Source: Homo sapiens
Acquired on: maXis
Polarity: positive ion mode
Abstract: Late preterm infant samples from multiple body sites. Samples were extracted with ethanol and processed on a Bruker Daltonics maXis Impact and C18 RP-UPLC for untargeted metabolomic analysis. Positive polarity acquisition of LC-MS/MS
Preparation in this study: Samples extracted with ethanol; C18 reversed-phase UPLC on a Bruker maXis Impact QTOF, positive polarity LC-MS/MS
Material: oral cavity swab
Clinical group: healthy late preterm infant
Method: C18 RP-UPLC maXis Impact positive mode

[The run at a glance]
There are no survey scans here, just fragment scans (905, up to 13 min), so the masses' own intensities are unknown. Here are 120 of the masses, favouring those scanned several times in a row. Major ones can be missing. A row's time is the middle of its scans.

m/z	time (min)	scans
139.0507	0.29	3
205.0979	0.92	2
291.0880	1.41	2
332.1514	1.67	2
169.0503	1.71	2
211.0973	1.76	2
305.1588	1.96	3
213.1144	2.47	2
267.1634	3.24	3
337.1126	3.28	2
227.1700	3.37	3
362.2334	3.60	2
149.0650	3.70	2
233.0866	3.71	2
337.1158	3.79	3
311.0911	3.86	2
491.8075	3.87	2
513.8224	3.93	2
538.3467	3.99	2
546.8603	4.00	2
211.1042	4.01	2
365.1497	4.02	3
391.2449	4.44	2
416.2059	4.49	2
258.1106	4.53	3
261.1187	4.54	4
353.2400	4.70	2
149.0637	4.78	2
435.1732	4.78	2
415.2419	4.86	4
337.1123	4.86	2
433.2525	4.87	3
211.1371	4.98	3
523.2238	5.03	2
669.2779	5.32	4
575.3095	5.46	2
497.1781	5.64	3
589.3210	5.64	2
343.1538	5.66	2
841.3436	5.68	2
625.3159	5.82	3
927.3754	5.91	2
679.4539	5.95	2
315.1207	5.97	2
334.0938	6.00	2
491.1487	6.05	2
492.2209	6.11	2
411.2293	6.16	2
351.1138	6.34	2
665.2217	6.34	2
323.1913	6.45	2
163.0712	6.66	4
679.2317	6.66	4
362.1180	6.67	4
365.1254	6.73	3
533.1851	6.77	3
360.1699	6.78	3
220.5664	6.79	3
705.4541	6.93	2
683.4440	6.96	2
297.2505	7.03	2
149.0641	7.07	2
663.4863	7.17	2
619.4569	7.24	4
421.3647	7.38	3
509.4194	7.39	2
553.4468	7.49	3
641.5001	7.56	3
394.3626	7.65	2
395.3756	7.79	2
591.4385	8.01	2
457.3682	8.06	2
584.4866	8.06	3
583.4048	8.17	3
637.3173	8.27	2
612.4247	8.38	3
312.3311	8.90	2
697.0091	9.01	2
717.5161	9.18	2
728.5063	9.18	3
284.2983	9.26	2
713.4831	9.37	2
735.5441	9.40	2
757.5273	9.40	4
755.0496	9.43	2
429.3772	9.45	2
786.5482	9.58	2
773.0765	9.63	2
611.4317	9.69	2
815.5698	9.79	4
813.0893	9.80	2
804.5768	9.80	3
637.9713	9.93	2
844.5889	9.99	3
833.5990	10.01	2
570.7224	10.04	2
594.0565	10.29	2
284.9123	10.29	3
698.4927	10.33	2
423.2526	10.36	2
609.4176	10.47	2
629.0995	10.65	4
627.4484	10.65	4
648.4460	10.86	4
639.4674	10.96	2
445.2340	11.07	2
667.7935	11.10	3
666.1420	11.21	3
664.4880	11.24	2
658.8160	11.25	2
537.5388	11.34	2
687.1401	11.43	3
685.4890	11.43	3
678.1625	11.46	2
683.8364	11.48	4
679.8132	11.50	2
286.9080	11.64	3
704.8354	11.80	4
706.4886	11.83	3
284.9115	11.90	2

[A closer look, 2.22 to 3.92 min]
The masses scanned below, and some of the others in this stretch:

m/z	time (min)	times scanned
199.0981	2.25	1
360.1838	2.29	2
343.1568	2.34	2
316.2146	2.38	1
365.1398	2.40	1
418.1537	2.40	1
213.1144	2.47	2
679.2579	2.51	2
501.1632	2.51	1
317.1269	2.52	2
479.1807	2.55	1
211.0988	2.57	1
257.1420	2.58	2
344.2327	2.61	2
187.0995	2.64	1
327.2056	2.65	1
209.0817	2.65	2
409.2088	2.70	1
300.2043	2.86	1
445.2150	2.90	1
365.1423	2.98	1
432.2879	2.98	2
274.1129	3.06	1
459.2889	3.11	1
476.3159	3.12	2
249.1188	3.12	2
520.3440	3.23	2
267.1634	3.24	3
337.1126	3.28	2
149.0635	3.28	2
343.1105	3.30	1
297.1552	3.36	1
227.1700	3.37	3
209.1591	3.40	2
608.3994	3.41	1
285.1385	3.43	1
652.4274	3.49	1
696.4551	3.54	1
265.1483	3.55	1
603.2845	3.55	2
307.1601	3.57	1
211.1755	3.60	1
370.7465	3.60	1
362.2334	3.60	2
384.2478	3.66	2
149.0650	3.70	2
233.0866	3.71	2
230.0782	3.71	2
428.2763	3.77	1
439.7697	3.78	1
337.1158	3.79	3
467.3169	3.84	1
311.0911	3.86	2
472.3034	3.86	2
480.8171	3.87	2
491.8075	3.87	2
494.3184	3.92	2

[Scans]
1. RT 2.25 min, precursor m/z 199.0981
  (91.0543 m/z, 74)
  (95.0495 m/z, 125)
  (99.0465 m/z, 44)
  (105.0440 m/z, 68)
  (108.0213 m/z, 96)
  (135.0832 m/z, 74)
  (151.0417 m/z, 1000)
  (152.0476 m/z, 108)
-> Candidate ion formulas, none certain: C11H11N4+, score 0.39. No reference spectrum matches.

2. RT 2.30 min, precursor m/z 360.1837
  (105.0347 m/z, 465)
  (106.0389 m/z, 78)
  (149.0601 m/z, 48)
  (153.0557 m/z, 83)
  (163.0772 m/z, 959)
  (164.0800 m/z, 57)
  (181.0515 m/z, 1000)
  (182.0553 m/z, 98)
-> Tentatively Di(propylene glycol) dibenzoate, CC(COCC(C)OC(=O)c1ccccc1)OC(=O)c1ccccc1 (C20H22O5, [M+NH4]+). (p = 0.58).
Candidates for C20H22O5 [M+NH4]+, with the chance of each:
- Di(propylene glycol) dibenzoate, CC(COCC(C)OC(=O)c1ccccc1)OC(=O)c1ccccc1, p=58%
- 2-(2-benzoyloxypropoxy)propyl benzoate, CC(COC(=O)c1ccccc1)OCC(C)OC(=O)c1ccccc1, p=14%
- 2-(1-benzoyloxypropan-2-yloxy)propyl benzoate, CC(COC(=O)c1ccccc1)OC(C)COC(=O)c1ccccc1, p=6%
- 3-(3-benzoyloxypropoxy)propyl benzoate, O=C(OCCCOCCCOC(=O)c1ccccc1)c1ccccc1, p=4%
- something else, p=18%
Annotated peaks:
- m/z 105.0347 C7H5O+
- m/z 149.0601 C9H9O2+
- m/z 153.0557 C8H9O3+
- m/z 163.0772 C10H11O2+
- m/z 181.0515 C9H9O4+

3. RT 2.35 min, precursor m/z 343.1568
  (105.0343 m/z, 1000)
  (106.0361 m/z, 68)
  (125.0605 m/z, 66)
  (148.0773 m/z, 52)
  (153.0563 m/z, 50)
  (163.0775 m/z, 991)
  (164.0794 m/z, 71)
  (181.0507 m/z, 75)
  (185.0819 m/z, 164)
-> [M+H]+ of C20H22O5; probably Di(propylene glycol) dibenzoate, CC(COCC(C)OC(=O)c1ccccc1)OC(=O)c1ccccc1 or a near isomer. (p = 0.73).
Candidates for C20H22O5 [M+H]+, with the chance of each:
- Di(propylene glycol) dibenzoate, CC(COCC(C)OC(=O)c1ccccc1)OC(=O)c1ccccc1, p=40%
- 2-(2-benzoyloxypropoxy)propyl benzoate, CC(COC(=O)c1ccccc1)OCC(C)OC(=O)c1ccccc1, p=19%
- 3-(3-benzoyloxypropoxy)propyl benzoate, O=C(OCCCOCCCOC(=O)c1ccccc1)c1ccccc1, p=9%
- 2-(1-benzoyloxypropan-2-yloxy)propyl benzoate, CC(COC(=O)c1ccccc1)OC(C)COC(=O)c1ccccc1, p=7%
- something else, p=25%
Annotated peaks:
- m/z 105.0343 C7H5O+
- m/z 125.0605 C7H9O2+
- m/z 153.0563 C8H9O3+
- m/z 163.0775 C10H11O2+
- m/z 181.0507 C9H9O4+
- m/z 185.0819 C9H13O4+

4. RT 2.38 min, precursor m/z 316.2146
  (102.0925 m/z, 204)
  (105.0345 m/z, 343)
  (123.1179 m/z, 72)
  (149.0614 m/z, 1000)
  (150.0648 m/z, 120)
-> C16H30NO5+; most likely C16H29NO5 as [M+H]+. No structure assigned. This scan alone may not settle the call. (p = 0.77).
Candidates for C16H29NO5 [M+H]+, with the chance of each:
- COC(=O)CCC(=O)OCCN1C(C)(C)CC(O)CC1(C)C, p=9%
- CC1(C)CC(OC(=O)CCCC(=O)O)CC(C)(C)N1CCO (in silico), p=3%
- something else, p=88%
Annotated peaks:
- m/z 102.0925 C5H12NO+
- m/z 105.0345 C7H5O+
- m/z 123.1179 C9H15+
- m/z 149.0614 C9H9O2+

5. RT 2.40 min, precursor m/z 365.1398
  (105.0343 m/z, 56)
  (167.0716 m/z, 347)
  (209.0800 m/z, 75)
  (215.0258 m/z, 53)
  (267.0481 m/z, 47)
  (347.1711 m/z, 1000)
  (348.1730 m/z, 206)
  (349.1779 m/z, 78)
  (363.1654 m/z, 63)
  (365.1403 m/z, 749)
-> Comes out with scan 3, and together they fit one molecule, C20H22O5, as [M+H]+ there and [M+Na]+ here. So this ion is probably C20H22NaO5+.

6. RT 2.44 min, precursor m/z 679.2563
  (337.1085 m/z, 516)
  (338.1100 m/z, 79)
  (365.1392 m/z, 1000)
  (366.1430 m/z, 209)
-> Candidate ion formulas, none certain: C40H39O10+, score 0.16. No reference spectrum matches.

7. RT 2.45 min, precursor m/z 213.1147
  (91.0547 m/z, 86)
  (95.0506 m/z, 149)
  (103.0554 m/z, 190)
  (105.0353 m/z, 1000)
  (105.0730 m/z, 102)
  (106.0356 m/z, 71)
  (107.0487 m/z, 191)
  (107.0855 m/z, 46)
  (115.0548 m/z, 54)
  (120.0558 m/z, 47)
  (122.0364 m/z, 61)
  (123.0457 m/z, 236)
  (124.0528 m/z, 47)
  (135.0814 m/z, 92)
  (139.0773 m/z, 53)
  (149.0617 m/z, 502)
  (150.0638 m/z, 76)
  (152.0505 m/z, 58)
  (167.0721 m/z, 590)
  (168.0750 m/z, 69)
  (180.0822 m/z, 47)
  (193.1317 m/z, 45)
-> C11H17O4+; most likely C11H16O4 as [M+H]+. No structure assigned. This scan alone may not settle the call. (p = 0.75).
Candidates for C11H16O4 [M+H]+, with the chance of each:
- 4-(3-hydroxypropyl)-2,6-dimethoxyphenol, COc1cc(CCCO)cc(OC)c1O, p=9%
- 2-[2-hydroxyethoxy(phenyl)methoxy]ethanol, OCCOC(OCCO)c1ccccc1, p=3%
- something else, p=88%
Annotated peaks:
- m/z 91.0547 C7H7+
- m/z 95.0506 C6H7O+
- m/z 103.0554 C8H7+
- m/z 105.0353 C7H5O+
- m/z 107.0487 C7H7O+
- m/z 107.0855 C8H11+
- m/z 115.0548 C9H7+
- m/z 123.0457 C7H7O2+ (C4H10O2 lost)
- m/z 135.0814 C9H11O+ (C2H6O3 lost)
- m/z 139.0773 C8H11O2+ (C3H6O2 lost)
- m/z 149.0617 C9H9O2+
- m/z 167.0721 C9H11O3+ (C2H6O lost)

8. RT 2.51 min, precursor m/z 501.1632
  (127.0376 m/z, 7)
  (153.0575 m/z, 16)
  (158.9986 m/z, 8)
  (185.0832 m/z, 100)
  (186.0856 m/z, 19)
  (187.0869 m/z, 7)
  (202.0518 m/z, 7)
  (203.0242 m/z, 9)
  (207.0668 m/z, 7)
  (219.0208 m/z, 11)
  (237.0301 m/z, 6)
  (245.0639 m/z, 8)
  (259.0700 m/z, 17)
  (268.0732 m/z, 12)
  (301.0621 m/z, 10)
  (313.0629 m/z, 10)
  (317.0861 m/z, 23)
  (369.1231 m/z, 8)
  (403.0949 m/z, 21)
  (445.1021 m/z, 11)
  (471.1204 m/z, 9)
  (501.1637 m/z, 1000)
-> Tentatively Kelampayoside A, COc1cc(OC2OC(COC3OCC(O)(CO)C3O)C(O)C(O)C2O)cc(OC)c1OC or a related isomer (C20H30O13, [M+Na]+). (p = 0.60).
Annotated peaks:
- m/z 185.0832 C9H13O4+
- m/z 207.0668 C11H11O4+
- m/z 369.1231 C17H21O9+
- m/z 501.1637 precursor

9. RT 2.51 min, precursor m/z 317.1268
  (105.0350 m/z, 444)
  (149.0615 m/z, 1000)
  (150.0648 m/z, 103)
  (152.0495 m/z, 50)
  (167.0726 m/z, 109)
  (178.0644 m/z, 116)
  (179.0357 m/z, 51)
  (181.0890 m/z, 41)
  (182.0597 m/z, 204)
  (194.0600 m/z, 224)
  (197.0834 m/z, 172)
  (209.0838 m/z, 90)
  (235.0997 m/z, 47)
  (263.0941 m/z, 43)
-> Likely Diethylene glycol dibenzoate, O=C(OCCOCCOC(=O)c1ccccc1)c1ccccc1 (C18H18O5, [M+H]+). What was isolated is the M+2 isotope of that ion. (p = 0.77)

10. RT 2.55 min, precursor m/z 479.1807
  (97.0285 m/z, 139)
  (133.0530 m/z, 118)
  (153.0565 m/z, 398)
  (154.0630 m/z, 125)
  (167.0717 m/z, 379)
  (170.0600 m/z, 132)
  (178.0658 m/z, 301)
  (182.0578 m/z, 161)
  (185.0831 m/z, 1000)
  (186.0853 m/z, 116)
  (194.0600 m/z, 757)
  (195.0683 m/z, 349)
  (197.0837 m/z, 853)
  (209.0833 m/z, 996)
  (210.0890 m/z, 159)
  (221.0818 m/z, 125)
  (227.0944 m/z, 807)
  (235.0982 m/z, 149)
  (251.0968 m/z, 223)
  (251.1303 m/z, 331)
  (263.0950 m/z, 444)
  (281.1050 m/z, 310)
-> Comes out with scan 8, and the two masses fit one molecule, C20H30O13, as [M+Na]+ there and [M+H]+ here. [M+H]+ of C20H30O13; probably Kelampayoside A, COc1cc(OC2OC(COC3OCC(O)(CO)C3O)C(O)C(O)C2O)cc(OC)c1OC or a near isomer. (p = 0.86). Likely class: Organooxygen compounds.
Candidates for C20H30O13 [M+H]+, with the chance of each:
- Kelampayoside A, COc1cc(OC2OC(COC3OCC(O)(CO)C3O)C(O)C(O)C2O)cc(OC)c1OC, p=23%
- COc1cc(OC2OC(COC3OCC(O)C(O)C3O)C(O)C(O)C2O)cc(OC)c1OC, p=3%
- something else, p=74%
Annotated peaks:
- m/z 97.0285 C5H5O2+
- m/z 153.0565 C8H9O3+
- m/z 167.0717 C9H11O3+
- m/z 185.0831 C9H13O4+
- m/z 209.0833 C11H13O4+
- m/z 221.0818 C12H13O4+
- m/z 227.0944 C11H15O5+
- m/z 235.0982 C13H15O4+
- m/z 251.1303 C14H19O4+
- m/z 263.0950 C14H15O5+
- m/z 281.1050 C14H17O6+

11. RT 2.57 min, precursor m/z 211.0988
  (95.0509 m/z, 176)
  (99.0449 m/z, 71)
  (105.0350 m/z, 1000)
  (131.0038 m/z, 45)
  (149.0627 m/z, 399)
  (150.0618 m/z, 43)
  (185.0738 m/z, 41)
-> Likely 2-(2-Hydroxyethoxy)ethyl benzoate, O=C(OCCOCCO)c1ccccc1 (C11H14O4, [M+H]+). (p = 0.74).
Candidates for C11H14O4 [M+H]+, with the chance of each:
- 2-(2-Hydroxyethoxy)ethyl benzoate, O=C(OCCOCCO)c1ccccc1, p=74%
- something else, p=26%
Annotated peaks:
- m/z 95.0509 C6H7O+
- m/z 99.0449 C5H7O2+
- m/z 105.0350 C7H5O+ benzoyl

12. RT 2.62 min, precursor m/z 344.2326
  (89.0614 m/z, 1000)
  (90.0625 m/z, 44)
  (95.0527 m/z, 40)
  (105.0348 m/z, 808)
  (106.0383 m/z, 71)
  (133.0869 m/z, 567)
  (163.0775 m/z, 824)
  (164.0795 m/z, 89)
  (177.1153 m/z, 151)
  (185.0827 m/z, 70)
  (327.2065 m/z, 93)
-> C14H30O8, seen as [M+NH4]+; assigned to heptaethylene glycol, OCCOCCOCCOCCOCCOCCOCCO. (p = 0.95).
Candidates for C14H30O8 [M+NH4]+, with the chance of each:
- heptaethylene glycol, OCCOCCOCCOCCOCCOCCOCCO, p=95%
- something else, p=5%
Annotated peaks:
- m/z 89.0614 C4H9O2+ from *CCOCCO
- m/z 105.0348 C7H5O+
- m/z 133.0869 C6H13O3+ from *CCOCCOCCO
- m/z 163.0775 C10H11O2+
- m/z 185.0827 C9H13O4+

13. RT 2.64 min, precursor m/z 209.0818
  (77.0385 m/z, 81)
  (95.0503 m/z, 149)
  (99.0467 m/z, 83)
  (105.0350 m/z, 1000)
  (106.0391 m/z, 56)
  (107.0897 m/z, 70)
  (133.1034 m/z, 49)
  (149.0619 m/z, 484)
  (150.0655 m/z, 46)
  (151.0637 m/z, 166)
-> C11H13O4+; most likely C11H12O4 as [M+H]+. No structure assigned. (p = 0.90).
Annotated peaks:
- m/z 77.0385 C6H5+
- m/z 95.0503 C6H7O+
- m/z 105.0350 C7H5O+
- m/z 149.0619 C9H9O2+ (C2H4O2 lost)

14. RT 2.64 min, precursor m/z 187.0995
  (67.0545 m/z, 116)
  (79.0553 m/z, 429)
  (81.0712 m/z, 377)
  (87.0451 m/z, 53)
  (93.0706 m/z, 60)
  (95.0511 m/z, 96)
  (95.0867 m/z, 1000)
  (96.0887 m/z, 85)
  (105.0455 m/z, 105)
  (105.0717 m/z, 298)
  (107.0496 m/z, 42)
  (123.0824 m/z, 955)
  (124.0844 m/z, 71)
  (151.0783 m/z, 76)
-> Precursor loses CH2O2 + H2O to 123.0824. By mass alone: 123.0824 C8H11O+, 95.0867 C7H11+, 95.0511 C6H7O+, 93.0706 C7H9+, 87.0451 C4H7O2+, 81.0712 C6H9+, 79.0553 C6H7+. No confident formula. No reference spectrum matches.

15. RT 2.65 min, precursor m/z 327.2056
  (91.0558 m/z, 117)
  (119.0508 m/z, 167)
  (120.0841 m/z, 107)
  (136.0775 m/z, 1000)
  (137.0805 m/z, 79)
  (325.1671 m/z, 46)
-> Comes out with scan 12, and the two masses fit one molecule, C14H30O8, as [M+NH4]+ there and [M+H]+ here. The ion is then C14H31O8+.

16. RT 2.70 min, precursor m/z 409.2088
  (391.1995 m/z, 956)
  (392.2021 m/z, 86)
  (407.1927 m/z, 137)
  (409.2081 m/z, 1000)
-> Precursor loses H2O to 391.1995. Candidate ion formulas, none certain: C19H29N4O6+, score 0.38. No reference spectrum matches.

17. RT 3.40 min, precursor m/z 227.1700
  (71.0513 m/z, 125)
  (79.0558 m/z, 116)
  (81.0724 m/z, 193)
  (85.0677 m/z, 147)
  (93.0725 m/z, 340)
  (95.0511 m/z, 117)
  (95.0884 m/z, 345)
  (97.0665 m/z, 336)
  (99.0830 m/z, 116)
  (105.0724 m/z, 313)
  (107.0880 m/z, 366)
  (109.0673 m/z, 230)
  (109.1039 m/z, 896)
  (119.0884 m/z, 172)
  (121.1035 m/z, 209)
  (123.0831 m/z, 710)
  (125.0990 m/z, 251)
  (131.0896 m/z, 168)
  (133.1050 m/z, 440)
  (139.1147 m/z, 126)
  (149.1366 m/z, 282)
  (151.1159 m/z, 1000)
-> No confident formula. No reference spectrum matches.

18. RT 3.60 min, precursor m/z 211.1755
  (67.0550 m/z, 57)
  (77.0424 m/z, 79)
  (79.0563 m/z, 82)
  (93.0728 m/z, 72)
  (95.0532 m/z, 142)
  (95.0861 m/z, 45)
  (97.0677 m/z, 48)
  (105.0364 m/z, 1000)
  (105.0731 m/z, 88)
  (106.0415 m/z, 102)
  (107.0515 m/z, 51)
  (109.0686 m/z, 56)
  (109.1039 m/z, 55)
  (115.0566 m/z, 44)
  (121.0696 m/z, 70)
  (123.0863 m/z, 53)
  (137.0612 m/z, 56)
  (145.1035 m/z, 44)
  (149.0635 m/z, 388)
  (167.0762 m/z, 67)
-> No confident formula. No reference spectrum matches.

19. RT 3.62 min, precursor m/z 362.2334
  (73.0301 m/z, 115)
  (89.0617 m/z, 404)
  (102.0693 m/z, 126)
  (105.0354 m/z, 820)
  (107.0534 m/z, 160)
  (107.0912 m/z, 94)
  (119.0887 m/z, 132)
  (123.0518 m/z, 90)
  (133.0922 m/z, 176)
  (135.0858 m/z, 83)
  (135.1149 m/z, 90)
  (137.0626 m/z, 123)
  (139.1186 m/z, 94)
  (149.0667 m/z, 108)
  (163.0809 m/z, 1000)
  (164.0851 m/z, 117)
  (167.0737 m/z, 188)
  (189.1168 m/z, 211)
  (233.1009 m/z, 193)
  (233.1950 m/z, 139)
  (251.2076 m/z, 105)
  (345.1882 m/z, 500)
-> By mass alone: 89.0617 C4H9O2+, 73.0301 C3H5O2+. Often a marker: 89.0617 (polyethylene glycol unit); isomers are possible. No confident formula. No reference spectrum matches.

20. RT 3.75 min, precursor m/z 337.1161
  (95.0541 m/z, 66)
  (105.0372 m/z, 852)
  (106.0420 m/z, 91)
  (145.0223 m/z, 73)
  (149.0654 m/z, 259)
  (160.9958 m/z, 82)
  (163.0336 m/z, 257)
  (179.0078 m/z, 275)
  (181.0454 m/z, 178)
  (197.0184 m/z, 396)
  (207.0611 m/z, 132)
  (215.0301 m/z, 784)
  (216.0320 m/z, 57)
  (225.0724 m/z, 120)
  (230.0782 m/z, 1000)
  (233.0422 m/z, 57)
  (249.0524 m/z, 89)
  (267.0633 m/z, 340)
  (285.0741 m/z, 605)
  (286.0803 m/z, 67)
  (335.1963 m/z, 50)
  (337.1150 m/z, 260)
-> Candidate ion formulas, none certain: C17H16F3N2O2+, score 0.08. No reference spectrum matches.

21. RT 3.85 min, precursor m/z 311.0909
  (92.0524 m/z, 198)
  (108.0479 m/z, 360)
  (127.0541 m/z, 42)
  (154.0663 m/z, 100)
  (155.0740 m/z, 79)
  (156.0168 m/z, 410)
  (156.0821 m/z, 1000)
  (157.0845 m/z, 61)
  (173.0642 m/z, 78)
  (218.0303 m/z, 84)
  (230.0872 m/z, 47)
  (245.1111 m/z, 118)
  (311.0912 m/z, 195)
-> No confident formula. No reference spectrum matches. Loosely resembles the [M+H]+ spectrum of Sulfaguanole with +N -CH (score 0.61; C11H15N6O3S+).

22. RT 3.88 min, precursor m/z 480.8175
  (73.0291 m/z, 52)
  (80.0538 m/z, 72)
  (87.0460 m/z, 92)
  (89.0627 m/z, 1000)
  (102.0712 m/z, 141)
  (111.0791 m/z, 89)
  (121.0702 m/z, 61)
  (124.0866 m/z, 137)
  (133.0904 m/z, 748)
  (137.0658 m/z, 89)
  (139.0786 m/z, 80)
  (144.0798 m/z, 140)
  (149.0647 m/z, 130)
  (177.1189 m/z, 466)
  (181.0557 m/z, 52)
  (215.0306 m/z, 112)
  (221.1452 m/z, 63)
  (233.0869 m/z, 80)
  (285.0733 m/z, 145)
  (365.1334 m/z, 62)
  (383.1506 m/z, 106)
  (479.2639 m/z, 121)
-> By mass alone: 87.0460 C4H7O2+, 73.0291 C3H5O2+. No confident formula. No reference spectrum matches.

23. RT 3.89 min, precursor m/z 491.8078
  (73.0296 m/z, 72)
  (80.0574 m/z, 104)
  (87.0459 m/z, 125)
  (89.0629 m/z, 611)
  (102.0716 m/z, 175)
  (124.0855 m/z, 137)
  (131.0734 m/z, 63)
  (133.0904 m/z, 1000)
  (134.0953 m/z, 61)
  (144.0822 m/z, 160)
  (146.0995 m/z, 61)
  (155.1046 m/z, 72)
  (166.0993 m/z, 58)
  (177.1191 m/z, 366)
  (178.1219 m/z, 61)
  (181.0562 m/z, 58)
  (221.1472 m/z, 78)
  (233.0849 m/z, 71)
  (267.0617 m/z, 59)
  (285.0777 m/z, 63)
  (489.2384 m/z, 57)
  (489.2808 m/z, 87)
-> By mass alone: 87.0459 C4H7O2+, 73.0296 C3H5O2+. No confident formula. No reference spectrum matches.

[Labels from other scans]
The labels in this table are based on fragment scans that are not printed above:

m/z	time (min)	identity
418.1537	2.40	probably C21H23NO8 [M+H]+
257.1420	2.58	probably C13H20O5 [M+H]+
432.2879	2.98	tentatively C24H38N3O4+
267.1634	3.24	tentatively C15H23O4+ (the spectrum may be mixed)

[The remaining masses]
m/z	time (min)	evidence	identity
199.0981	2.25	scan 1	unknown
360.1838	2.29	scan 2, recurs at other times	tentatively Di(propylene glycol) dibenzoate, C20H22O5 [M+NH4]+, usually a lab contaminant (perhaps background, or a peak's tail)
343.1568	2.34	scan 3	likely Di(propylene glycol) dibenzoate or an isomer, C20H22O5 [M+H]+, usually a lab contaminant
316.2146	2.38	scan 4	probably C16H29NO5 [M+H]+
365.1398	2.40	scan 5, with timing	probably [M+Na]+ of the molecule that gives 343.1568 (likely Di(propylene glycol) dibenzoate or an isomer), usually a lab contaminant
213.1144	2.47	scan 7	probably C11H16O4 [M+H]+
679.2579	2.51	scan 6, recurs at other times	unknown (perhaps background, or a peak's tail)
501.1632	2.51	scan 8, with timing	probably [M+Na]+ of the molecule that gives 479.1807 (likely Kelampayoside A or an isomer)
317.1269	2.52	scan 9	perhaps an isotope peak of C18H19O5+
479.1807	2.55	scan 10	likely Kelampayoside A or an isomer, C20H30O13 [M+H]+
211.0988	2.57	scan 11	likely 2-(2-Hydroxyethoxy)ethyl benzoate, C11H14O4 [M+H]+, usually a lab contaminant
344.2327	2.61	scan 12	heptaethylene glycol, C14H30O8 [M+NH4]+, usually a lab contaminant
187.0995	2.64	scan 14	unknown
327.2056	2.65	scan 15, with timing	probably [M+H]+ of the molecule that gives 344.2327 (heptaethylene glycol), usually a lab contaminant
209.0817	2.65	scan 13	probably C11H12O4 [M+H]+
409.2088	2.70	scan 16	unknown
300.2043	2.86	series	probably an ethoxylated polymer, one of a series with steps of C2H4O
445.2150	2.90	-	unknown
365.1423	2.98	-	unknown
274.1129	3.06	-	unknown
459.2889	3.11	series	probably an ethoxylated polymer, one of a series with steps of C2H4O
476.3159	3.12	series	probably an ethoxylated polymer, one of a series with steps of C2H4O
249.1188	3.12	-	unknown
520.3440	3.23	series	probably an ethoxylated polymer, one of a series with steps of C2H4O
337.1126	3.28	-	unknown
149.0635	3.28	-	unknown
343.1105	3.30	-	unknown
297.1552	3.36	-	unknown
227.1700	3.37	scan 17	unknown
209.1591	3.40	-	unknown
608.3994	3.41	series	probably an ethoxylated polymer, one of a series with steps of C2H4O
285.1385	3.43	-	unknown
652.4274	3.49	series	probably an ethoxylated polymer, one of a series with steps of C2H4O
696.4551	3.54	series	probably an ethoxylated polymer, one of a series with steps of C2H4O
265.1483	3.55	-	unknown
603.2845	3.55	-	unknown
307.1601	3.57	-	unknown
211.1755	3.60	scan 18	unknown
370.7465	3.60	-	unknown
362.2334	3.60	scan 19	unknown
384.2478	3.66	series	probably an ethoxylated polymer, one of a series with steps of C2H4O
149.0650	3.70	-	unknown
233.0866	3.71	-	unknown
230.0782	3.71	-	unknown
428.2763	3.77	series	probably an ethoxylated polymer, one of a series with steps of C2H4O
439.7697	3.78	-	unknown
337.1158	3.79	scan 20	unknown
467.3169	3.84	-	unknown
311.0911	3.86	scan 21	unknown
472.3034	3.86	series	probably an ethoxylated polymer, one of a series with steps of C2H4O
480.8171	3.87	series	probably an ethoxylated polymer, one of a series with steps of C2H4O
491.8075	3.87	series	probably an ethoxylated polymer, one of a series with steps of C2H4O
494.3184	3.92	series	probably an ethoxylated polymer, one of a series with steps of C2H4O

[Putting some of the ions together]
- At 2.34 min, 2 masses probably come from one molecule, likely Di(propylene glycol) dibenzoate or an isomer (C20H22O5), usually a lab contaminant: 343.1568 [M+H]+ and 365.1398 [M+Na]+.
- At 2.55 min, 2 masses probably come from one molecule, likely Kelampayoside A or an isomer (C20H30O13): 479.1807 [M+H]+ and 501.1632 [M+Na]+.
- At 2.61 min, 2 masses probably come from one molecule, heptaethylene glycol (C14H30O8), usually a lab contaminant: 344.2327 [M+NH4]+ and 327.2056 [M+H]+.